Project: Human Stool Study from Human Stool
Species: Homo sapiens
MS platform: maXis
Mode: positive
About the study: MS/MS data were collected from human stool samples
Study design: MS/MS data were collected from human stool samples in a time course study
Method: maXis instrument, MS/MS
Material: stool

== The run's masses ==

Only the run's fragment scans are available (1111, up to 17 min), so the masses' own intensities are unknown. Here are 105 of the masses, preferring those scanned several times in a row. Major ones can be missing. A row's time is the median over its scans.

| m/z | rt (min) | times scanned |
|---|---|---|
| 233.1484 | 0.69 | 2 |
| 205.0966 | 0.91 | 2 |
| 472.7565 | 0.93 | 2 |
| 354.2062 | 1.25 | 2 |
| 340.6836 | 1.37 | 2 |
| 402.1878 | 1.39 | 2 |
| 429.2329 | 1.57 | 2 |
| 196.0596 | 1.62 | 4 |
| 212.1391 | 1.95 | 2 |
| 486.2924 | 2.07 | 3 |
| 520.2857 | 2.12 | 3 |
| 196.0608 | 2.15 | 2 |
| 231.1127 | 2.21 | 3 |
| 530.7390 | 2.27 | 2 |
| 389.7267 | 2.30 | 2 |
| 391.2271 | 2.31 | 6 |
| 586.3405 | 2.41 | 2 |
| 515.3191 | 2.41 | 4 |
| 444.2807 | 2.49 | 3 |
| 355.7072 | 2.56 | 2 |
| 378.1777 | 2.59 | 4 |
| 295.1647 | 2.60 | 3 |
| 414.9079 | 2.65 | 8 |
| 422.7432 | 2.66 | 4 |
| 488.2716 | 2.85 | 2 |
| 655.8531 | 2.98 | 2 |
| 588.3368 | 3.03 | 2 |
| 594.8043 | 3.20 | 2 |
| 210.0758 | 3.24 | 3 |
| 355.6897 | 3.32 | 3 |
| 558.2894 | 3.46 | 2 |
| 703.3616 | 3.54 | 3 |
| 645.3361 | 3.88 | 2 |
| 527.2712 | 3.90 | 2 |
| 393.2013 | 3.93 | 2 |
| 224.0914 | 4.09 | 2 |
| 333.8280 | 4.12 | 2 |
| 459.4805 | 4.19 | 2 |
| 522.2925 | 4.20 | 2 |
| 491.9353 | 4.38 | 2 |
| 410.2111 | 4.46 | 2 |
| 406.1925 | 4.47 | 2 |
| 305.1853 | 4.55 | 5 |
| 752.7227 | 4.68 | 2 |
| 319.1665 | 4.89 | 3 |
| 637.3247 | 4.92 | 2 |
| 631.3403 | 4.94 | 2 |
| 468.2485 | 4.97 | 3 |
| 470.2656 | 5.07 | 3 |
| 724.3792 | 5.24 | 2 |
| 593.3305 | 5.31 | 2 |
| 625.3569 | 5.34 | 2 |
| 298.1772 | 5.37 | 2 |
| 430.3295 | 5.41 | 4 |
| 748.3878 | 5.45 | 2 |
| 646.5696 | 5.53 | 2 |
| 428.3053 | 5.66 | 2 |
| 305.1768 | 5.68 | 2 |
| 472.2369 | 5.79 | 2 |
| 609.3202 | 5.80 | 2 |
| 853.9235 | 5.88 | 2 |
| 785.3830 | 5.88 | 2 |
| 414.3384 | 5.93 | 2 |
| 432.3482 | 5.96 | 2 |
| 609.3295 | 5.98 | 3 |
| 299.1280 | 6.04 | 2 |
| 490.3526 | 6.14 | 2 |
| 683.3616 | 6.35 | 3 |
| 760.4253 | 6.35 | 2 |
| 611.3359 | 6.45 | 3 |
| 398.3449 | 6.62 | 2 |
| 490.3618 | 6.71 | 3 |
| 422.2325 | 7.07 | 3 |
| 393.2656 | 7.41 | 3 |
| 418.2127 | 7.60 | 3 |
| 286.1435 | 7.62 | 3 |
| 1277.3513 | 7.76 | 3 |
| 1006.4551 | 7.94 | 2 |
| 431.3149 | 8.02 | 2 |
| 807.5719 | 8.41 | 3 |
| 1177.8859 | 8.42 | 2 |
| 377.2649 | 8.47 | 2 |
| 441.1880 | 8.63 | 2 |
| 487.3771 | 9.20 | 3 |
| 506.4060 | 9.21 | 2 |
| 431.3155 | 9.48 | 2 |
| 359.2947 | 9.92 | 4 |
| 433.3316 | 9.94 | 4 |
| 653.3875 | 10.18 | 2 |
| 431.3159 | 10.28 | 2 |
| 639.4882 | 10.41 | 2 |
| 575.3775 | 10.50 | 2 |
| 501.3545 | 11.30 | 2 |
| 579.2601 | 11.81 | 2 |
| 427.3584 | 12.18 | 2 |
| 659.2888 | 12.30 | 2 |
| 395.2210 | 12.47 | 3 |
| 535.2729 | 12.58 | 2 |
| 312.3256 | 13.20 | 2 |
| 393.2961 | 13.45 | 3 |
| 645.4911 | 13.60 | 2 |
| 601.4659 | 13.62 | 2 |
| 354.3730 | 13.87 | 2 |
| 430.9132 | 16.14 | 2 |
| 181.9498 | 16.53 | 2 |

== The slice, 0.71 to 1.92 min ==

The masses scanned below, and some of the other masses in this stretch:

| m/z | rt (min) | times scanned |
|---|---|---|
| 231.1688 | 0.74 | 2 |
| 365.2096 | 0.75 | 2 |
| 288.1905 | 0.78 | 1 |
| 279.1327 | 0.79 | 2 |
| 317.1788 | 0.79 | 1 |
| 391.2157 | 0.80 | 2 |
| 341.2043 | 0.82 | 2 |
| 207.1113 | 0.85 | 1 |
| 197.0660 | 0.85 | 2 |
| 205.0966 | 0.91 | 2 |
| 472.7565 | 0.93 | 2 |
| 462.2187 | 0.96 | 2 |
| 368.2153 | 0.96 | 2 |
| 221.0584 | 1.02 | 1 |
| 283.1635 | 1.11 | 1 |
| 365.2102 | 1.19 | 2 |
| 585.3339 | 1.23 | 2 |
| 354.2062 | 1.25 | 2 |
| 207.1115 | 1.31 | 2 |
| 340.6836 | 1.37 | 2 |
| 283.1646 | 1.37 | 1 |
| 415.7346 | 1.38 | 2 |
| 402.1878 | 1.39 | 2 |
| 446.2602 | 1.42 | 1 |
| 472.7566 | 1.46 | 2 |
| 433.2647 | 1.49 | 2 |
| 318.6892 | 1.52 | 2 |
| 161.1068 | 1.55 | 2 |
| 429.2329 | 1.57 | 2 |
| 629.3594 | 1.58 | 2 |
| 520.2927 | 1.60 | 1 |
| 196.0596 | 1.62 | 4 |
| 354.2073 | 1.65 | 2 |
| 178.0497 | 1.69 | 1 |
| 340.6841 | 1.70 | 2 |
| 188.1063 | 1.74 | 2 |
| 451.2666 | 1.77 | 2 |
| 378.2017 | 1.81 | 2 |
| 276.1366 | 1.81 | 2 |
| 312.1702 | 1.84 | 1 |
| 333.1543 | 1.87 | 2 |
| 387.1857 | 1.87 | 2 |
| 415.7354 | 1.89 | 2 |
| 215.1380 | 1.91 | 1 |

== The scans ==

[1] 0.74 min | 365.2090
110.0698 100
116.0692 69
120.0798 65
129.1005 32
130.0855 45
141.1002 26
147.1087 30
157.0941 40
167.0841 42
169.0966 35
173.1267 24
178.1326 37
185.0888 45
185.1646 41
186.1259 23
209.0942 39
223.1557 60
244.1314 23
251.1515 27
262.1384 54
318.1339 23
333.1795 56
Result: Mass differences fit CH4O to 333.1795. Small ions: 116.0692 C5H10NO2+.

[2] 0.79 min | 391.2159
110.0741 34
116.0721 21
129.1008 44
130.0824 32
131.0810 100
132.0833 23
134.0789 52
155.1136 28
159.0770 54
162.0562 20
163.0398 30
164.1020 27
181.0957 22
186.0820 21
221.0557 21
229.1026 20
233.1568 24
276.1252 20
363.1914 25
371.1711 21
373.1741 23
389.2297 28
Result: Small ions: 134.0789 C5H12NO3+.

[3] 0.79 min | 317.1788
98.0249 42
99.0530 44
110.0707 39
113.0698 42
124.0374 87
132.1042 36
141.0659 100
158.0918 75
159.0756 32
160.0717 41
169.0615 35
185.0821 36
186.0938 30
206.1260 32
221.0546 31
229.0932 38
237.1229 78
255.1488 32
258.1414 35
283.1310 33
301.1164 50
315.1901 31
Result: Small ions: 98.0249 C4H4NO2+.

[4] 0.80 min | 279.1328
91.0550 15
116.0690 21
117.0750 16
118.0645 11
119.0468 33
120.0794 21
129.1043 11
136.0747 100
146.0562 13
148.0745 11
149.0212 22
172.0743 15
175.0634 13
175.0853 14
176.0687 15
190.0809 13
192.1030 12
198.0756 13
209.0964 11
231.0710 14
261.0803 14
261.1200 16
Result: Mass differences fit H2O to 261.1200. Small ions: 116.0690 C5H10NO2+.

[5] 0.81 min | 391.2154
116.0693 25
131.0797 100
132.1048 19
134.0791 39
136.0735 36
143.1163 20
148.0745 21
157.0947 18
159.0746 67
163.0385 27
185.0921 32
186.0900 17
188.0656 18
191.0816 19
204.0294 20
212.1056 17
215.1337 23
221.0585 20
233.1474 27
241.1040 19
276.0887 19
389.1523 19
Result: Small ions: 134.0791 C5H12NO3+, 131.0797 C5H11N2O2+, 116.0693 C5H10NO2+.

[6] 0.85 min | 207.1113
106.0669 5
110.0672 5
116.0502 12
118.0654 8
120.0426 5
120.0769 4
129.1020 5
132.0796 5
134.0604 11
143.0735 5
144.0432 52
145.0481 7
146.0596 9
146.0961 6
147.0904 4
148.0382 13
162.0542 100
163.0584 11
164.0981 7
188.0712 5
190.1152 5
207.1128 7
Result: Ion C11H15N2O2+, likely [M+H]+ of C11H14N2O2; structure open.

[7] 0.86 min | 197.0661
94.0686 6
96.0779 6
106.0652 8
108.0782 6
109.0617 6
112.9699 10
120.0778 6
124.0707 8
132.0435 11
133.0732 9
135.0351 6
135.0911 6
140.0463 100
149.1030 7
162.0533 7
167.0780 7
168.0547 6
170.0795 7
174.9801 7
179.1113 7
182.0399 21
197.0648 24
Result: The ion is C7H9N4O3+.

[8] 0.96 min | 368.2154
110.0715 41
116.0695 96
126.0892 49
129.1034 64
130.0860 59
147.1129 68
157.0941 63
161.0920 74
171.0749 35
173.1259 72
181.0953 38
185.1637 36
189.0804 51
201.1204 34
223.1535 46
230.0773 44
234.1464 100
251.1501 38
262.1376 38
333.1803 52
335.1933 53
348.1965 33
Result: Mass differences fit H2O + NH3 to 333.1803. Small ions: 129.1034 C6H13N2O+, 116.0695 C5H10NO2+.

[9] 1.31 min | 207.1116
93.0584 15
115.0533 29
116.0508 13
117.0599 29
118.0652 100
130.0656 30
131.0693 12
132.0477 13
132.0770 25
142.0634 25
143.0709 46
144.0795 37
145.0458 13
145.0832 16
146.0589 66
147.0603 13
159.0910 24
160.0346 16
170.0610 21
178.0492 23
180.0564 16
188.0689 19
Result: Candidate ion formulas, none certain: C11H15N2O2+, score 0.44.

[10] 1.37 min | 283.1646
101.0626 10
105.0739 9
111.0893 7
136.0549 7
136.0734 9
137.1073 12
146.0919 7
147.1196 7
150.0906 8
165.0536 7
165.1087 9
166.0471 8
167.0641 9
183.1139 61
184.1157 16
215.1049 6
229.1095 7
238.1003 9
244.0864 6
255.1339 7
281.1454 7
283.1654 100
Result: Candidate ion formulas, none certain: C14H23N2O4+, score 0.15. Mass differences fit C2H4 to 255.1339, C6H10O4 to 137.1073. Small ions: 137.1073 C8H13N2+.

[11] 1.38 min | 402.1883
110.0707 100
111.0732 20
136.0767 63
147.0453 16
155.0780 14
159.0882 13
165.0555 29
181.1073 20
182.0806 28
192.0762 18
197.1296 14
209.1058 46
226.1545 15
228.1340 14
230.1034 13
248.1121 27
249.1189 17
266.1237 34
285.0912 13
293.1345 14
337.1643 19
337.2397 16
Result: Mass differences fit C6H8O6 to 226.1545.

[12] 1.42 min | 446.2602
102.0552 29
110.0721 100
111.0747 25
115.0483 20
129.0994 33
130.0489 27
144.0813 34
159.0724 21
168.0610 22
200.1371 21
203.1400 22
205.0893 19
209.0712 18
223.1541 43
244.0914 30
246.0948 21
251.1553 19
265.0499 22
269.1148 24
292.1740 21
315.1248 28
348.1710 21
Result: Small ions: 115.0483 C4H7N2O2+, 102.0552 C4H8NO2+.

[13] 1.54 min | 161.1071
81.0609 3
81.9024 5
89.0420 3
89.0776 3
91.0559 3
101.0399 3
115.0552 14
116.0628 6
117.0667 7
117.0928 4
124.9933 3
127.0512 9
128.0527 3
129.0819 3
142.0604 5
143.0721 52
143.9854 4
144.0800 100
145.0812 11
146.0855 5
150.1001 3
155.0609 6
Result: [M+H]+ of C10H12N2, probably Tryptamine, NCCc1c[nH]c2ccccc12. Likely class: Indoles and derivatives.
Ranked candidates for C10H12N2 [M+H]+: Tryptamine, NCCc1c[nH]c2ccccc12: 0.81 | none of these: 0.19

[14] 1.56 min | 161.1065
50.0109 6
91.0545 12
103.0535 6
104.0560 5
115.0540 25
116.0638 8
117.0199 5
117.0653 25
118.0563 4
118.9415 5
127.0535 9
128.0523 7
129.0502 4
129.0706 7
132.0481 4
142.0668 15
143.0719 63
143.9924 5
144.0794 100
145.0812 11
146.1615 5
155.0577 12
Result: [M+H]+ of C10H12N2, probably Tryptamine, NCCc1c[nH]c2ccccc12. Likely class: Indoles and derivatives. A better scan would help confirm this.
Ranked candidates for C10H12N2 [M+H]+: Tryptamine, NCCc1c[nH]c2ccccc12: 0.78 | none of these: 0.22

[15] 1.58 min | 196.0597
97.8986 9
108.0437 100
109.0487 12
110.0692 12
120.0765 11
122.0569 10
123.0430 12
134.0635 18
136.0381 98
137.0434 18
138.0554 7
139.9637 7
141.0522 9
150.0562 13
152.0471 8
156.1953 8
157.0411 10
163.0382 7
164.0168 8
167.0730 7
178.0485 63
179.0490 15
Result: Ion C9H10NO4+, likely [M+H]+ of C9H9NO4; structure open.
Ranked candidates for C9H9NO4 [M+H]+: N-Acetyl Mesalazine, CC(=O)Nc1ccc(O)c(C(=O)O)c1: 0.28 | 4-hydroxy-2-methoxy-1,4-benzoxazin-3-one, COC1Oc2ccccc2N(O)C1=O: 0.04 | 4-acetamidosalicylic acid, CC(=O)Nc1ccc(C(=O)O)c(O)c1: 0.03 | none of these: 0.65

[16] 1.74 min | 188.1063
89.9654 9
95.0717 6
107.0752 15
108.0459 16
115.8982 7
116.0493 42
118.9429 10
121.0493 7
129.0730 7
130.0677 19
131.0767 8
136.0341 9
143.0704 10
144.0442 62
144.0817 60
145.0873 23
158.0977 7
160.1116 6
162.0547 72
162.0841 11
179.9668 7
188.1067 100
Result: Fragment formulas: 144.0817 C10H10N+, 144.0442 C9H6NO+, 116.0493 C8H6N+, 108.0459 C6H6NO+. Ion C12H14NO+, likely [M+H]+ of C12H13NO; structure open.

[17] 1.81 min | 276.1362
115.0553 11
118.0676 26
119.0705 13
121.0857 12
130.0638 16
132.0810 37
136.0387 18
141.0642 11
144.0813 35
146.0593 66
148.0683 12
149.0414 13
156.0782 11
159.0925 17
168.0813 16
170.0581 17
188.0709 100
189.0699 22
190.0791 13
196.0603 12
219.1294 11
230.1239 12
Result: Ion formula probably C14H18N3O3+.
Ranked candidates for C14H17N3O3 [M+H]+: Alanyl-tryptophan, CC(N)C(=O)NC(Cc1c[nH]c2ccccc12)C(=O)O: 0.40 | tryptophylalanine, CC(NC(=O)C(N)Cc1c[nH]c2ccccc12)C(=O)O: 0.03 | none of these: 0.57

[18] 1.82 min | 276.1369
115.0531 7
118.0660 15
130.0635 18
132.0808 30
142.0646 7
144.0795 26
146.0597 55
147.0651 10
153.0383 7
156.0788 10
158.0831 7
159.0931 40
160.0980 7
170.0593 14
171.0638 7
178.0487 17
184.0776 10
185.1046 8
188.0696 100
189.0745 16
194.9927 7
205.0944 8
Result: [M+H]+ of C14H17N3O3; a weak lead is Alanyl-tryptophan, CC(N)C(=O)NC(Cc1c[nH]c2ccccc12)C(=O)O or something close to it. Likely class: Carboxylic acids and derivatives.

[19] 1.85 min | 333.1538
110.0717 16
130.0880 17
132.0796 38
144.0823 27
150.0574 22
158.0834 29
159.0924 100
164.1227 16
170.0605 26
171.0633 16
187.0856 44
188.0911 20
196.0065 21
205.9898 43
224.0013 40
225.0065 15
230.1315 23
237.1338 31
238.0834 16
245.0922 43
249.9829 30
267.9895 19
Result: Ion formula probably C16H21N4O4+.
Ranked candidates for C16H20N4O4 [M+H]+: CC(N)C(=O)NC(Cc1c[nH]c2ccccc12)C(=O)NCC(=O)O: 0.16 | CC(NC(=O)C(N)Cc1c[nH]c2ccccc12)C(=O)NCC(=O)O: 0.13 | tryptophylglutamine, NC(=O)CCC(NC(=O)C(N)Cc1c[nH]c2ccccc12)C(=O)O: 0.09 | Tryptophyl-Gamma-glutamate, NC(CCC(=O)NC(=O)C(N)Cc1c[nH]c2ccccc12)C(=O)O: 0.03 | none of these: 0.59

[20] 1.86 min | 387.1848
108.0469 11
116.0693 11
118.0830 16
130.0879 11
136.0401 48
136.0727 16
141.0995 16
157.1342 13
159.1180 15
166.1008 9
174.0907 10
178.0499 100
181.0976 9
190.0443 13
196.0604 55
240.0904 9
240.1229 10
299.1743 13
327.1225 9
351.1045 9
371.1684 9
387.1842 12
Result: Candidate ion formulas, none certain: C20H27N4O2S+, score 0.15. Small ions: 116.0693 C5H10NO2+.

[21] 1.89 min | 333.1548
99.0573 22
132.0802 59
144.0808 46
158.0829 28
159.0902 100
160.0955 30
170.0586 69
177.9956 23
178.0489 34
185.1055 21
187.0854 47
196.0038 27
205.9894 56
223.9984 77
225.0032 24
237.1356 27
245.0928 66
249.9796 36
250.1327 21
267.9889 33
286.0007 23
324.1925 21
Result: Assigned ions: 245.0928 C13H13N2O3+, 187.0854 C11H11N2O+, 170.0586 C11H8NO+, 159.0902 C10H11N2+, 144.0808 C10H10N+, 132.0802 C9H10N+. Ion C16H21N4O4+, likely [M+H]+ of C16H20N4O4; structure open.
Ranked candidates for C16H20N4O4 [M+H]+: CC(N)C(=O)NC(Cc1c[nH]c2ccccc12)C(=O)NCC(=O)O: 0.20 | CC(NC(=O)C(N)Cc1c[nH]c2ccccc12)C(=O)NCC(=O)O: 0.17 | tryptophylglutamine, NC(=O)CCC(NC(=O)C(N)Cc1c[nH]c2ccccc12)C(=O)O: 0.12 | Tryptophyl-Gamma-glutamate, NC(CCC(=O)NC(=O)C(N)Cc1c[nH]c2ccccc12)C(=O)O: 0.05 | none of these: 0.46

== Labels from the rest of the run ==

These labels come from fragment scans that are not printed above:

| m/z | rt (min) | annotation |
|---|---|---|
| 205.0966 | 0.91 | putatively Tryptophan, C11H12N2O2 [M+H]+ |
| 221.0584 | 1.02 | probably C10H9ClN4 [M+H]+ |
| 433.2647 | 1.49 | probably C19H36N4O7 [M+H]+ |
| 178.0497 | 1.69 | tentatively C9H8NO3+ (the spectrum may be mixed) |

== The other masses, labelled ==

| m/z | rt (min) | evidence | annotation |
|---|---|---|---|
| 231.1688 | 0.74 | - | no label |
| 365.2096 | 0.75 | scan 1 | no label |
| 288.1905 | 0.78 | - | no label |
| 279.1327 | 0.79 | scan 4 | no label |
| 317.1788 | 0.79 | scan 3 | no label |
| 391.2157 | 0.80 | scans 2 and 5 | no label |
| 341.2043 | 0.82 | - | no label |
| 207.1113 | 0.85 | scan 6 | probably C11H14N2O2 [M+H]+ |
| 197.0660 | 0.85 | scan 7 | probably C7H9N4O3+ |
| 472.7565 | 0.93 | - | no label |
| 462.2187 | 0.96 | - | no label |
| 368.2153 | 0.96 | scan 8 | no label |
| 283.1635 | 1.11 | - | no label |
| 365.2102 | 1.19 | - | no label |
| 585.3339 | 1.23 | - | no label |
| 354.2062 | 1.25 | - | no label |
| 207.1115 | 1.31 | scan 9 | no label |
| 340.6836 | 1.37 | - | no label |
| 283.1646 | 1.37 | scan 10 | no label |
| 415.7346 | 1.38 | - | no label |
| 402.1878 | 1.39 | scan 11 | no label |
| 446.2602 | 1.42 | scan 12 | no label |
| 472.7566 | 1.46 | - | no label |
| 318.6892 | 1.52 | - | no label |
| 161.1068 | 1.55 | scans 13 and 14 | likely Tryptamine, C10H12N2 [M+H]+ |
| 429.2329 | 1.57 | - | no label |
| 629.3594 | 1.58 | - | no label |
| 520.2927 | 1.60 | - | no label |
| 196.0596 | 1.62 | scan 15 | probably C9H9NO4 [M+H]+ |
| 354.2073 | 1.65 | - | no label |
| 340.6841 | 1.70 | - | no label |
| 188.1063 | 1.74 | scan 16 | probably C12H13NO [M+H]+ |
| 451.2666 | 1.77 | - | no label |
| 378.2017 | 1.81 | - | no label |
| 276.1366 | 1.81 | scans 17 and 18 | tentatively Alanyl-tryptophan or an isomer, C14H17N3O3 [M+H]+ |
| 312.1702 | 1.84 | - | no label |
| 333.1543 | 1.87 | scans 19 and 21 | probably C16H20N4O4 [M+H]+ |
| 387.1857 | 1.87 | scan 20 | no label |
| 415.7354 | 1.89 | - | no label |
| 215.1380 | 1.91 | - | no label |